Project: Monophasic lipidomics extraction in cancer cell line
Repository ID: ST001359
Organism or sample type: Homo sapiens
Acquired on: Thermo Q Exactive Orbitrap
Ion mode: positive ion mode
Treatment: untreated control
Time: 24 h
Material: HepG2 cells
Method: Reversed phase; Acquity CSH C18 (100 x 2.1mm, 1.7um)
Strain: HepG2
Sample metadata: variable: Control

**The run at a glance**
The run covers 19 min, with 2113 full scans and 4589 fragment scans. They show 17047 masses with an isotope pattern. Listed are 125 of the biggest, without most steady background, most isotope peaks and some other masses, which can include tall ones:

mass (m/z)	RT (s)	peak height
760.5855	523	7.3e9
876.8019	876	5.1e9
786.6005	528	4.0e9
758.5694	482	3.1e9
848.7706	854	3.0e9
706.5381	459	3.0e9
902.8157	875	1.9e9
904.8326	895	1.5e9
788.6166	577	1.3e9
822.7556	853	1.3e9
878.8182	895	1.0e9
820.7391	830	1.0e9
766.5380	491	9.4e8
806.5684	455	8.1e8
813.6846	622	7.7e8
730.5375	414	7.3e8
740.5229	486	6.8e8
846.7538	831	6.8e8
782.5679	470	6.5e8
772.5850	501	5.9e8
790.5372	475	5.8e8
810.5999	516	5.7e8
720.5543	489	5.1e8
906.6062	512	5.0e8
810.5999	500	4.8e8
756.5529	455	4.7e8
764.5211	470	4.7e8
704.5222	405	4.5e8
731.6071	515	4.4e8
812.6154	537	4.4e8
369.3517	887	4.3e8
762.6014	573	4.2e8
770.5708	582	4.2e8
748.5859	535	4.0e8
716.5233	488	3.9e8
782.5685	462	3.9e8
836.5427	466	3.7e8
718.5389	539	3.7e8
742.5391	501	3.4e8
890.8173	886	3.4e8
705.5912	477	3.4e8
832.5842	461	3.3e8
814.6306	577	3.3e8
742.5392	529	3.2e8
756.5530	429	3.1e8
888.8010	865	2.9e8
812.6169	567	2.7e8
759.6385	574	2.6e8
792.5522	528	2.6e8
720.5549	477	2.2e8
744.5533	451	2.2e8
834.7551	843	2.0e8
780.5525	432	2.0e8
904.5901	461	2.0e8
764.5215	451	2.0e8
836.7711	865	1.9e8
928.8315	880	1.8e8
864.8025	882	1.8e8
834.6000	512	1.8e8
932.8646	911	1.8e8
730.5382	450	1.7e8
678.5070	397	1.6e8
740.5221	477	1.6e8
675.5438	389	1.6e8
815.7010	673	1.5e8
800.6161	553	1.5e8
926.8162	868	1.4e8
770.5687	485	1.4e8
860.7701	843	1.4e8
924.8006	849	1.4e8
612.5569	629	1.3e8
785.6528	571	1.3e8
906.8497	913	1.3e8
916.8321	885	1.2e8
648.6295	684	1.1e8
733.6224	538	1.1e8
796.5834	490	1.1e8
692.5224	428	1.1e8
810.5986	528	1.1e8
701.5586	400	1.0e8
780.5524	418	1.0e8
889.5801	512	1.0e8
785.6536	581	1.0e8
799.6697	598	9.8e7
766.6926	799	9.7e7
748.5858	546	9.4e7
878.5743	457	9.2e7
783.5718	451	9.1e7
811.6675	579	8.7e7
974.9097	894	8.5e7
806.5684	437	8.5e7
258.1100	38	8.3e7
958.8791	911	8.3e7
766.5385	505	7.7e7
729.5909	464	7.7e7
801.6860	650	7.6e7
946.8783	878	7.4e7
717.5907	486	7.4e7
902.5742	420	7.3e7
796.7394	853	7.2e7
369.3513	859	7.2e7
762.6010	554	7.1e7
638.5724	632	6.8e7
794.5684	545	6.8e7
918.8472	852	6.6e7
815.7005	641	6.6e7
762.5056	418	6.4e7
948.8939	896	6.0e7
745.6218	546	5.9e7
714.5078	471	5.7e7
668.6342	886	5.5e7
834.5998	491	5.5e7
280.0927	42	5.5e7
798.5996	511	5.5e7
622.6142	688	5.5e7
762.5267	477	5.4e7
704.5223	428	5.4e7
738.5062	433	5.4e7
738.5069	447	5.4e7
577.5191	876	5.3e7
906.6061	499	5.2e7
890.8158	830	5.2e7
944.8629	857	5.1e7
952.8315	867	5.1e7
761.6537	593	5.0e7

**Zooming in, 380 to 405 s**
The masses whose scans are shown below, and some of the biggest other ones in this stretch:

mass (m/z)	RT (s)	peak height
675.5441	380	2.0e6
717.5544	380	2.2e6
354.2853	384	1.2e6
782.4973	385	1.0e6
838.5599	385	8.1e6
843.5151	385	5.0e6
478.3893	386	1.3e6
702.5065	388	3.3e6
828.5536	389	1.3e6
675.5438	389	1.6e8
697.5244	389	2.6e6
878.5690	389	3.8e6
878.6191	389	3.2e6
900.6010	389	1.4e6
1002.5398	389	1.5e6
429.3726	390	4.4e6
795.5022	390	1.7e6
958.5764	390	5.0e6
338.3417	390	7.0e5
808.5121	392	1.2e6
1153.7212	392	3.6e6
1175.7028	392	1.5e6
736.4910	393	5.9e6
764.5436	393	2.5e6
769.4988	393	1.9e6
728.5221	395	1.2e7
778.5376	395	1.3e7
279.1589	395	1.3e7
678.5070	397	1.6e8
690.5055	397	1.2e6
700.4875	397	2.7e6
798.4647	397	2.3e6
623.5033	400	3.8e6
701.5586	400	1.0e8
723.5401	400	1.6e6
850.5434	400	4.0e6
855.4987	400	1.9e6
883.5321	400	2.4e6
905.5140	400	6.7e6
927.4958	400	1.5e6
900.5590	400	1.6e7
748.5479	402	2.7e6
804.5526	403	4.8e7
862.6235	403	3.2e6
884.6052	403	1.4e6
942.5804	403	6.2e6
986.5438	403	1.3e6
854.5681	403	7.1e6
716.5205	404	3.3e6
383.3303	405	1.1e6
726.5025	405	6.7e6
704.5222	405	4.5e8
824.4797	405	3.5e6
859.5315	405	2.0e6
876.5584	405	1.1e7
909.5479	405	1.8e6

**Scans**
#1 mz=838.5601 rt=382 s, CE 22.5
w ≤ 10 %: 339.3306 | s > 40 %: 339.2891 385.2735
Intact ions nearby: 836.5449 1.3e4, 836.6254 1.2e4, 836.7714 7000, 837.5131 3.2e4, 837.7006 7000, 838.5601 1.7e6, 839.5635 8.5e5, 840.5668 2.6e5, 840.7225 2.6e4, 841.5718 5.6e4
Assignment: Ion formula C46H81NO10P+; adduct and structure open. Likely class: Glycerophospholipids.
Annotated peaks: 339.2891 = C21H39O3+

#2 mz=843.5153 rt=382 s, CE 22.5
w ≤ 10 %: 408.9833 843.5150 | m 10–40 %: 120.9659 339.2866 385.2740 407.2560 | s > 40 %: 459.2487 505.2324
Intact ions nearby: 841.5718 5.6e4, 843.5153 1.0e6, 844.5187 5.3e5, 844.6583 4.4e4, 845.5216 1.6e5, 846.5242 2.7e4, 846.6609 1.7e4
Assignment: C46H77NaO10P+; most likely C46H77O10P as [M+Na]+. No structure assigned. Likely class: Glycerophospholipids.
Annotated peaks: 339.2866 = C19H40NaO3+ | 385.2740 = C25H37O3+ | 843.5150 = precursor

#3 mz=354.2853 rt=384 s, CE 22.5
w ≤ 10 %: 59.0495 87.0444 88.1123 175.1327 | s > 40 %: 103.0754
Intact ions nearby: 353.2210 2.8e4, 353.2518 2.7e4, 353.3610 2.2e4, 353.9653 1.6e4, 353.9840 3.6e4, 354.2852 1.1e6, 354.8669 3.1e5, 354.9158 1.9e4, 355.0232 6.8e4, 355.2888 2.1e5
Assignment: C17H40NO6+; most likely C17H36O6 as [M+NH4]+. No structure assigned. Likely class: Organooxygen compounds.
Candidates for C17H36O6 [M+NH4]+, with the chance of each: CCCCOCCOCCOCOCCOCCOCCCC (0.28) | other (0.72)
Annotated peaks: 59.0495 = C3H7O+ | 103.0754 = C5H11O2+ | 175.1327 = C9H19O3+

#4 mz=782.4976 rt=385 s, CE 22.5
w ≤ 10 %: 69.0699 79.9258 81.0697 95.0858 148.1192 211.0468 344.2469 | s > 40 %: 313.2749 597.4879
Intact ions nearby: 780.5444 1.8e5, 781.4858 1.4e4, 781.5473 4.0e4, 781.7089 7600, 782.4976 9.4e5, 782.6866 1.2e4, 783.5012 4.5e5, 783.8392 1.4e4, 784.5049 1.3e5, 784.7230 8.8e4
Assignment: Level 3: PS 36:5 | C42H72NO10P | [M+H]+.
Annotated peaks: 69.0699 = C5H9+ | 81.0697 = C6H9+ | 95.0858 = C7H11+ | 313.2749 = C19H37O3+

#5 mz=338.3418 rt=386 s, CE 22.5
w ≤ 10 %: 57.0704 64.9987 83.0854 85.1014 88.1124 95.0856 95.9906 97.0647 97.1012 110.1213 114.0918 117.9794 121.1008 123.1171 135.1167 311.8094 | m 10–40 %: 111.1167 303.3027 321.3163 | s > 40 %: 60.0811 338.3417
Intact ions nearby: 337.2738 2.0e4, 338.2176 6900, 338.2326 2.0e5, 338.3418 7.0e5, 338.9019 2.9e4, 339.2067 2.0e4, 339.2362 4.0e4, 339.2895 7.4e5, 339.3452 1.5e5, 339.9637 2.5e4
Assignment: Ion formula C22H44NO+; adduct and structure open. May be an in-source fragment.
Annotated peaks: 57.0704 = C4H9+ | 60.0811 = C3H10N+ | 83.0854 = C6H11+ | 85.1014 = C6H13+ | 88.1124 = C5H14N+ | 95.0856 = C7H11+ | 97.0647 = C6H9O+ | 97.1012 = C7H13+ | 111.1167 = C8H15+ | 114.0918 = C6H12NO+ | 121.1008 = C9H13+ | 123.1171 = C9H15+ | 135.1167 = C10H15+ | 303.3027 = C22H39+ | 321.3163 = C22H41O+ | 338.3417 = precursor

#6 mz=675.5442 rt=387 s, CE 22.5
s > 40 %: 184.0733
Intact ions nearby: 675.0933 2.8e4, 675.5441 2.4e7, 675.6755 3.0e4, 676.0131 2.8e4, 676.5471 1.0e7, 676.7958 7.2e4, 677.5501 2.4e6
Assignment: C37H76N2O6P+; most likely C37H75N2O6P as [M+H]+. No structure assigned.
Annotated peaks: 184.0733 = C5H15NO4P+

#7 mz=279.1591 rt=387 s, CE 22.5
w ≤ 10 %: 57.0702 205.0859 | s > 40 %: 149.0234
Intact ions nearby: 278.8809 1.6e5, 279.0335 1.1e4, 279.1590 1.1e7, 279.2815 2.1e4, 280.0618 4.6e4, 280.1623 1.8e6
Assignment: Ion formula C16H23O4+; adduct and structure open. Likely class: Benzene and substituted derivatives.
Candidates for C16H22O4 [M+H]+, with the chance of each: Dibutyl phthalate, CCCCOC(=O)c1ccccc1C(=O)OCCCC (0.44) | Diisobutyl phthalate, CC(C)COC(=O)c1ccccc1C(=O)OCC(C)C (0.07) | Butyl isobutyl phthalate, CCCCOC(=O)c1ccccc1C(=O)OCC(C)C (0.06) | Octyl hydrogen phthalate, CCCCCCCCOC(=O)c1ccccc1C(=O)O (0.04) | other (0.39)
Annotated peaks: 149.0234 = C8H5O3+

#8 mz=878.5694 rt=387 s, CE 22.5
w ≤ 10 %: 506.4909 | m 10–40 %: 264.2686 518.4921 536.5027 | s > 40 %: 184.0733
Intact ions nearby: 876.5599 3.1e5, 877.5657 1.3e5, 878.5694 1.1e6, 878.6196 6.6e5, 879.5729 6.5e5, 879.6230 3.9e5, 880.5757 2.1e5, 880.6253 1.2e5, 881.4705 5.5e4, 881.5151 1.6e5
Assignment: Fragments are those of a phosphatidylcholine. Mass fits PC 44:12, C52H80NO8P, as [M+H]+.
Annotated peaks: 184.0733 = C5H15NO4P+ | 264.2686 = C18H34N+ | 506.4909 = C33H64NO2+ | 518.4921 = C34H64NO2+ | 536.5027 = C34H66NO3+

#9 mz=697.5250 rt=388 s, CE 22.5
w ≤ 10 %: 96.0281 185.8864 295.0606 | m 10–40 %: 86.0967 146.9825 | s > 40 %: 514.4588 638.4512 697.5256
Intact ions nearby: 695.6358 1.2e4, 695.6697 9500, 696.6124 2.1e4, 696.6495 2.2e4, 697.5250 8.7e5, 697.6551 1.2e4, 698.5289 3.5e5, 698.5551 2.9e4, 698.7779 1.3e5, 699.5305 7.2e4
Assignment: Elutes with scan 6, and together they fit one molecule, C37H75N2O6P, as [M+H]+ there and [M+Na]+ here. Lipid SM 32:1;O2 (C37H75N2O6P, [M+Na]+); chains and positions are not fixed.
Annotated peaks: 86.0967 = C5H12N+ | 146.9825 = C2H5NaO4P+ | 638.4512 = C34H66NNaO6P+ | 697.5256 = precursor

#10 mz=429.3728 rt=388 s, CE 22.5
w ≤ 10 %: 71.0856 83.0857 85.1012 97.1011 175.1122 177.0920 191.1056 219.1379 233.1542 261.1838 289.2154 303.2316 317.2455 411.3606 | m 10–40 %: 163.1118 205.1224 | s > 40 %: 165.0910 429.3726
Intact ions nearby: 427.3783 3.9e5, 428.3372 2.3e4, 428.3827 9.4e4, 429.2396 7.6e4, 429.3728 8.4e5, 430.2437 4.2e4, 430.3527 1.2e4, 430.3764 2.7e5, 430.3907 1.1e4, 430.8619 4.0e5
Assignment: Ion formula C29H49O2+; adduct and structure open. Likely class: Prenol lipids.
Annotated peaks: 71.0856 = C5H11+ | 85.1012 = C6H13+ | 163.1118 = C11H15O+ | 165.0910 = C10H13O2+ | 175.1122 = C12H15O+ | 177.0920 = C11H13O2+ | 205.1224 = C13H17O2+ | 219.1379 = C14H19O2+ | 289.2154 = C19H29O2+ | 303.2316 = C20H31O2+ | 411.3606 = C29H47O+ | 429.3726 = precursor

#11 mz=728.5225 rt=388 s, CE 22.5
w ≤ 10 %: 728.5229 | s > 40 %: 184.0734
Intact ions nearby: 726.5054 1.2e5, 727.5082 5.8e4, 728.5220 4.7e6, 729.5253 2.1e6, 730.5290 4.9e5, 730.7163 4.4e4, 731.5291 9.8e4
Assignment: Lipid PC 32:3 (C40H74NO8P, [M+H]+); chains and positions are not fixed.
Annotated peaks: 184.0734 = C5H15NO4P+ | 728.5229 = precursor

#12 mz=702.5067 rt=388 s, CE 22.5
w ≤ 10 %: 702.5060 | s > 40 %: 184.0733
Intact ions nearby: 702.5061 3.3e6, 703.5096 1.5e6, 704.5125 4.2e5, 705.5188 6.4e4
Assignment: C38H73NO8P+; most likely C38H72NO8P as [M+H]+. No structure assigned. Likely class: Glycerophospholipids.
Annotated peaks: 184.0733 = C5H15NO4P+ | 702.5060 = precursor

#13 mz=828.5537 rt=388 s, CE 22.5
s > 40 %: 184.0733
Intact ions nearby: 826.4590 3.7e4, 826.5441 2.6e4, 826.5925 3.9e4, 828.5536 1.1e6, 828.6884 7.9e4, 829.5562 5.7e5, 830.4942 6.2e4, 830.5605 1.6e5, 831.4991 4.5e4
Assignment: PC 40:9, C48H78NO8P, [M+H]+; phosphatidylcholine by its class-specific fragments. Sum composition; the individual chains are not resolved.
Annotated peaks: 184.0733 = C5H15NO4P+

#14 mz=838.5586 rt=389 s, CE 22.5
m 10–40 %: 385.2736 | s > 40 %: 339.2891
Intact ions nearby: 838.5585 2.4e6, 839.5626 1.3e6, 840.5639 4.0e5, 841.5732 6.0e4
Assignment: Appears at about the same time as scan 2, and the two masses fit one molecule, C46H77O10P, as [M+Na]+ there and [M+NH4]+ here. The ion is then C46H81NO10P+.
Annotated peaks: 339.2891 = C21H39O3+

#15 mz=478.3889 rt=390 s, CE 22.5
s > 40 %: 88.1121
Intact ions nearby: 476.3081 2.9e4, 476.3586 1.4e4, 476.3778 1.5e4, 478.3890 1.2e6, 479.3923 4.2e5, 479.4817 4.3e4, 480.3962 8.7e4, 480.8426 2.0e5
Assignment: Ion formula C29H52NO4+; adduct and structure open.
Annotated peaks: 88.1121 = C5H14N+

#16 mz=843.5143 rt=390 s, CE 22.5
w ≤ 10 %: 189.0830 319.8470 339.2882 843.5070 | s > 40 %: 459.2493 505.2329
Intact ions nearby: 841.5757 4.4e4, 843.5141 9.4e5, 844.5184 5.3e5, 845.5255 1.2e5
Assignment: C46H77NaO10P+; most likely C46H77O10P as [M+Na]+. No structure assigned. Likely class: Glycerophospholipids.

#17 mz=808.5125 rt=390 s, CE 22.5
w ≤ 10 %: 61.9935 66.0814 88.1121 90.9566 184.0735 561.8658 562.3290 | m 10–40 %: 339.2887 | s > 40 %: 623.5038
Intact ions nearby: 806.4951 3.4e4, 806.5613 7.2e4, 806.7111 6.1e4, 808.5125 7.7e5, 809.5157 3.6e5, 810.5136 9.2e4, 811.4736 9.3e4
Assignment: phosphatidylserine; PS 38:6; C44H74NO10P; [M+H]+. Only the total of carbons and double bonds is known.
Annotated peaks: 88.1121 = C5H14N+ | 339.2887 = C21H39O3+ | 562.3290 = C31H49NO6P+

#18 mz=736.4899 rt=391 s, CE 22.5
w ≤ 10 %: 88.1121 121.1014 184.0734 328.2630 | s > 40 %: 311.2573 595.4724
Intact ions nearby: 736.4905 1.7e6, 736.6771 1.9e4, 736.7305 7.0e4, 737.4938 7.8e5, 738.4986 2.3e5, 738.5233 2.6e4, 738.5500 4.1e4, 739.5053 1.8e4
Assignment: Level 3: PE 36:6 | C41H70NO8P | [M+H]+.
Annotated peaks: 88.1121 = C5H14N+ | 311.2573 = C19H35O3+ | 595.4724 = C39H63O4+

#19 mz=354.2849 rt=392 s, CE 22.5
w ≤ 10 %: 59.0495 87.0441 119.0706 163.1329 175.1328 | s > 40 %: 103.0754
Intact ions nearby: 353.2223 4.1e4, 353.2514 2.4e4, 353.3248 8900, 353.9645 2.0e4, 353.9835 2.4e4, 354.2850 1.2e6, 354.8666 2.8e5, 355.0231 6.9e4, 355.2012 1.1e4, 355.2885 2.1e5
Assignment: C17H40NO6+; most likely C17H36O6 as [M+NH4]+. No structure assigned. Likely class: Organooxygen compounds.
Candidates for C17H36O6 [M+NH4]+, with the chance of each: CCCCOCCOCCOCOCCOCCOCCCC (0.28) | other (0.72)
Annotated peaks: 59.0495 = C3H7O+ | 87.0441 = C4H7O2+ | 103.0754 = C5H11O2+ | 175.1328 = C9H19O3+

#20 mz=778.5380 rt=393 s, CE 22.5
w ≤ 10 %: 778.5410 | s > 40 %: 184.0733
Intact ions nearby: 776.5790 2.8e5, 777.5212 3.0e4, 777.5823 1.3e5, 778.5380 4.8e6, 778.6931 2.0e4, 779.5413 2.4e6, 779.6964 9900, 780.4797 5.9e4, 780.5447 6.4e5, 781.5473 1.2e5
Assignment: C44H77NO8P+; most likely C44H76NO8P as [M+H]+. No structure assigned. Likely class: Glycerophospholipids.
Annotated peaks: 184.0733 = C5H15NO4P+ | 778.5410 = precursor

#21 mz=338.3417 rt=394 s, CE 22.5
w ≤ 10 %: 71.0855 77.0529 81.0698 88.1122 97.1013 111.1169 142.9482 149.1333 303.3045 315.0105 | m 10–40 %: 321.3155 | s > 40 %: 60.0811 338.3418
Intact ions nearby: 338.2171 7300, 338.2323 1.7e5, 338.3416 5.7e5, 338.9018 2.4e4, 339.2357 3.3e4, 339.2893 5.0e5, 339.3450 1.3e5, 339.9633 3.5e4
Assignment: Ion formula C22H44NO+; adduct and structure open. May be an in-source fragment.
Annotated peaks: 60.0811 = C3H10N+ | 71.0855 = C5H11+ | 81.0698 = C6H9+ | 88.1122 = C5H14N+ | 97.1013 = C7H13+ | 111.1169 = C8H15+ | 149.1333 = C11H17+ | 303.3045 = C22H39+ | 321.3155 = C22H41O+ | 338.3418 = precursor

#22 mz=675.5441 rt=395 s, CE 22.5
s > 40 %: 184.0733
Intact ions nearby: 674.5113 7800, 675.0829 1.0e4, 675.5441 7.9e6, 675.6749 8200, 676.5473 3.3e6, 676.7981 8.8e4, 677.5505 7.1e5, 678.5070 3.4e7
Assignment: Appears at about the same time as scan 9, and together they fit one molecule, C37H75N2O6P, as [M+Na]+ there and [M+H]+ here. So this ion is probably C37H76N2O6P+.
Annotated peaks: 184.0733 = C5H15NO4P+

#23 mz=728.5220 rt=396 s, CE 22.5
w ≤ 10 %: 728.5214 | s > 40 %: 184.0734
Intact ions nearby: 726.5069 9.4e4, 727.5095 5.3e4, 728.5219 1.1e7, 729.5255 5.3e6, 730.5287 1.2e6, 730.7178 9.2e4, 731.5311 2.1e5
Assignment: Lipid PC 32:3 (C40H74NO8P, [M+H]+); chains and positions are not fixed.
Annotated peaks: 184.0734 = C5H15NO4P+ | 728.5214 = precursor

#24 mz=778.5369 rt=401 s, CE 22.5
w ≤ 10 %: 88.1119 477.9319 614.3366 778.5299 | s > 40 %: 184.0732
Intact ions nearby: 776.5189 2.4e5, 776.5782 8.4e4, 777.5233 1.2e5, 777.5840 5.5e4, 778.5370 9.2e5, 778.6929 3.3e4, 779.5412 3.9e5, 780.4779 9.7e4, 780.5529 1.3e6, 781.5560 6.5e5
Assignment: PC 36:6, C44H76NO8P, [M+H]+; phosphatidylcholine by its class-specific fragments.
Annotated peaks: 88.1119 = C5H14N+ | 184.0732 = C5H15NO4P+ | 778.5299 = precursor

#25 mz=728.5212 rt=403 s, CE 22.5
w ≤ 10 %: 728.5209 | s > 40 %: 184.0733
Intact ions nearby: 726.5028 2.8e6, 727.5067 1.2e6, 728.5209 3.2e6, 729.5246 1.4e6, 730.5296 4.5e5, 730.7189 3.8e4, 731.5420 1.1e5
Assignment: Lipid PC 32:3 (C40H74NO8P, [M+H]+); chains and positions are not fixed.
Annotated peaks: 184.0733 = C5H15NO4P+ | 728.5209 = precursor

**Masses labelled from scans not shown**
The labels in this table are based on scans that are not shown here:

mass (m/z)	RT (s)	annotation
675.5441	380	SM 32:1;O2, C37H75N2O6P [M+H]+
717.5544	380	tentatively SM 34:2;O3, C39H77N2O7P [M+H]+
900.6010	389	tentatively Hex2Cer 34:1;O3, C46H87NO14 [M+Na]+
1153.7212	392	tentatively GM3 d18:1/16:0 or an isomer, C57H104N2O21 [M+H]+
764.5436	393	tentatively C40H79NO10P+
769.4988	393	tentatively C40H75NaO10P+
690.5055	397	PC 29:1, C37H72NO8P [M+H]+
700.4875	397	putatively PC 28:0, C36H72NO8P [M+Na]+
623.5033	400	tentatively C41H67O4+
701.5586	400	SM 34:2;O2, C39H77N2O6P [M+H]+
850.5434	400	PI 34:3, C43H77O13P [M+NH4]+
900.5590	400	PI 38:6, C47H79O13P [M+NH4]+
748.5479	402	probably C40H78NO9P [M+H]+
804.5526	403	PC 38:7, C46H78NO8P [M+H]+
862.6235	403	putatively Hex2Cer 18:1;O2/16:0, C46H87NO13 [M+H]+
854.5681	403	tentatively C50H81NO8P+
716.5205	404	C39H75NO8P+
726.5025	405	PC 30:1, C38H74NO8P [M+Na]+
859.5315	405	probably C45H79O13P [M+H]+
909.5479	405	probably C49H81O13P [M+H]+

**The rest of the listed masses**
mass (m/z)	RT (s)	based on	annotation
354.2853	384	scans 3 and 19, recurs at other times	probably C17H36O6 [M+NH4]+ (perhaps background, or a peak's tail)
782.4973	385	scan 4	PS 36:5, C42H72NO10P [M+H]+
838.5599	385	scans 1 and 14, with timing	probably [M+NH4]+ of the molecule that gives 843.5151 (C46H77O10P)
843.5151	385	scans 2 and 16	probably C46H77O10P [M+Na]+
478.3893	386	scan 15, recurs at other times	C29H52NO4+ (perhaps background, or a peak's tail)
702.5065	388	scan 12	probably C38H72NO8P [M+H]+
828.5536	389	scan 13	PC 40:9, C48H78NO8P [M+H]+
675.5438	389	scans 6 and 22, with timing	probably [M+H]+ of the molecule that gives 697.5244 (SM 32:1;O2)
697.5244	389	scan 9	SM 32:1;O2, C37H75N2O6P [M+Na]+
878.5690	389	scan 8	PC 44:12, C52H80NO8P [M+H]+
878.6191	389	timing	probably [M+H]+ of the molecule that gives 900.6010 (tentatively Hex2Cer 34:1;O3)
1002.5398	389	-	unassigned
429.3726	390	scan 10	C29H49O2+
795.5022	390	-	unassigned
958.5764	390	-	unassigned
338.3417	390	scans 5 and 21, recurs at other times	C22H44NO+ (perhaps background, or a peak's tail)
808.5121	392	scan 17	PS 38:6, C44H74NO10P [M+H]+
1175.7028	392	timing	probably [M+Na]+ of the molecule that gives 1153.7212 (tentatively GM3 d18:1/16:0 or an isomer)
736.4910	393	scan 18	PE 36:6, C41H70NO8P [M+H]+
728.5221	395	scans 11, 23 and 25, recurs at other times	PC 32:3, C40H74NO8P [M+H]+ (perhaps background, or a peak's tail)
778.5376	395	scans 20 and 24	PC 36:6, C44H76NO8P [M+H]+
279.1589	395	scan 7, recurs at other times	C16H23O4+ (perhaps background, or a peak's tail)
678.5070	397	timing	probably [M+H]+ of the molecule that gives 700.4875 (putatively PC 28:0)
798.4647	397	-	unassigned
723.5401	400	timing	probably [M+Na]+ of the molecule that gives 701.5586 (SM 34:2;O2)
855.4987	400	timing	probably [M+Na]+ of the molecule that gives 850.5434 (PI 34:3)
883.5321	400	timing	probably [M+H]+ of the molecule that gives 900.5590 (PI 38:6)
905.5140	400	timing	probably [M+Na]+ of the molecule that gives 900.5590 (PI 38:6)
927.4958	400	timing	probably [M+2Na-H]+ of the molecule that gives 900.5590 (PI 38:6)
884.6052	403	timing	probably [M+Na]+ of the molecule that gives 862.6235 (putatively Hex2Cer 18:1;O2/16:0)
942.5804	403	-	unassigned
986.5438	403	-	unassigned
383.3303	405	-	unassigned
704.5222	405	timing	probably [M+H]+ of the molecule that gives 726.5025 (PC 30:1)
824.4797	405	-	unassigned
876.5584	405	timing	probably [M+NH4]+ of the molecule that gives 859.5315 (C45H79O13P)

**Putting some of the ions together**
- At 385 s, 2 masses probably come from one molecule, C46H77O10P: 843.5151 [M+Na]+ and 838.5599 [M+NH4]+.
- At 389 s, 2 masses probably come from one molecule, SM 32:1;O2 (C37H75N2O6P): 697.5244 [M+Na]+ and 675.5438 [M+H]+.
- At 389 s, 2 masses probably come from one molecule, tentatively Hex2Cer 34:1;O3 (C46H87NO14): 900.6010 [M+Na]+ and 878.6191 [M+H]+.
- At 392 s, 2 masses probably come from one molecule, tentatively GM3 d18:1/16:0 or an isomer (C57H104N2O21): 1153.7212 [M+H]+ and 1175.7028 [M+Na]+.
- At 397 s, 2 masses probably come from one molecule, putatively PC 28:0 (C36H72NO8P): 700.4875 [M+Na]+ and 678.5070 [M+H]+.
- At 400 s, 2 masses probably come from one molecule, SM 34:2;O2 (C39H77N2O6P): 701.5586 [M+H]+ and 723.5401 [M+Na]+.
- At 400 s, 2 masses probably come from one molecule, PI 34:3 (C43H77O13P): 850.5434 [M+NH4]+ and 855.4987 [M+Na]+.
- At 400 s, 4 masses probably come from one molecule, PI 38:6 (C47H79O13P): 900.5590 [M+NH4]+, 883.5321 [M+H]+, 905.5140 [M+Na]+ and 927.4958 [M+2Na-H]+.
- At 403 s, 2 masses probably come from one molecule, putatively Hex2Cer 18:1;O2/16:0 (C46H87NO13): 862.6235 [M+H]+ and 884.6052 [M+Na]+.
- At 405 s, 2 masses probably come from one molecule, PC 30:1 (C38H74NO8P): 726.5025 [M+Na]+ and 704.5222 [M+H]+.
- At 405 s, 2 masses probably come from one molecule, C45H79O13P: 859.5315 [M+H]+ and 876.5584 [M+NH4]+.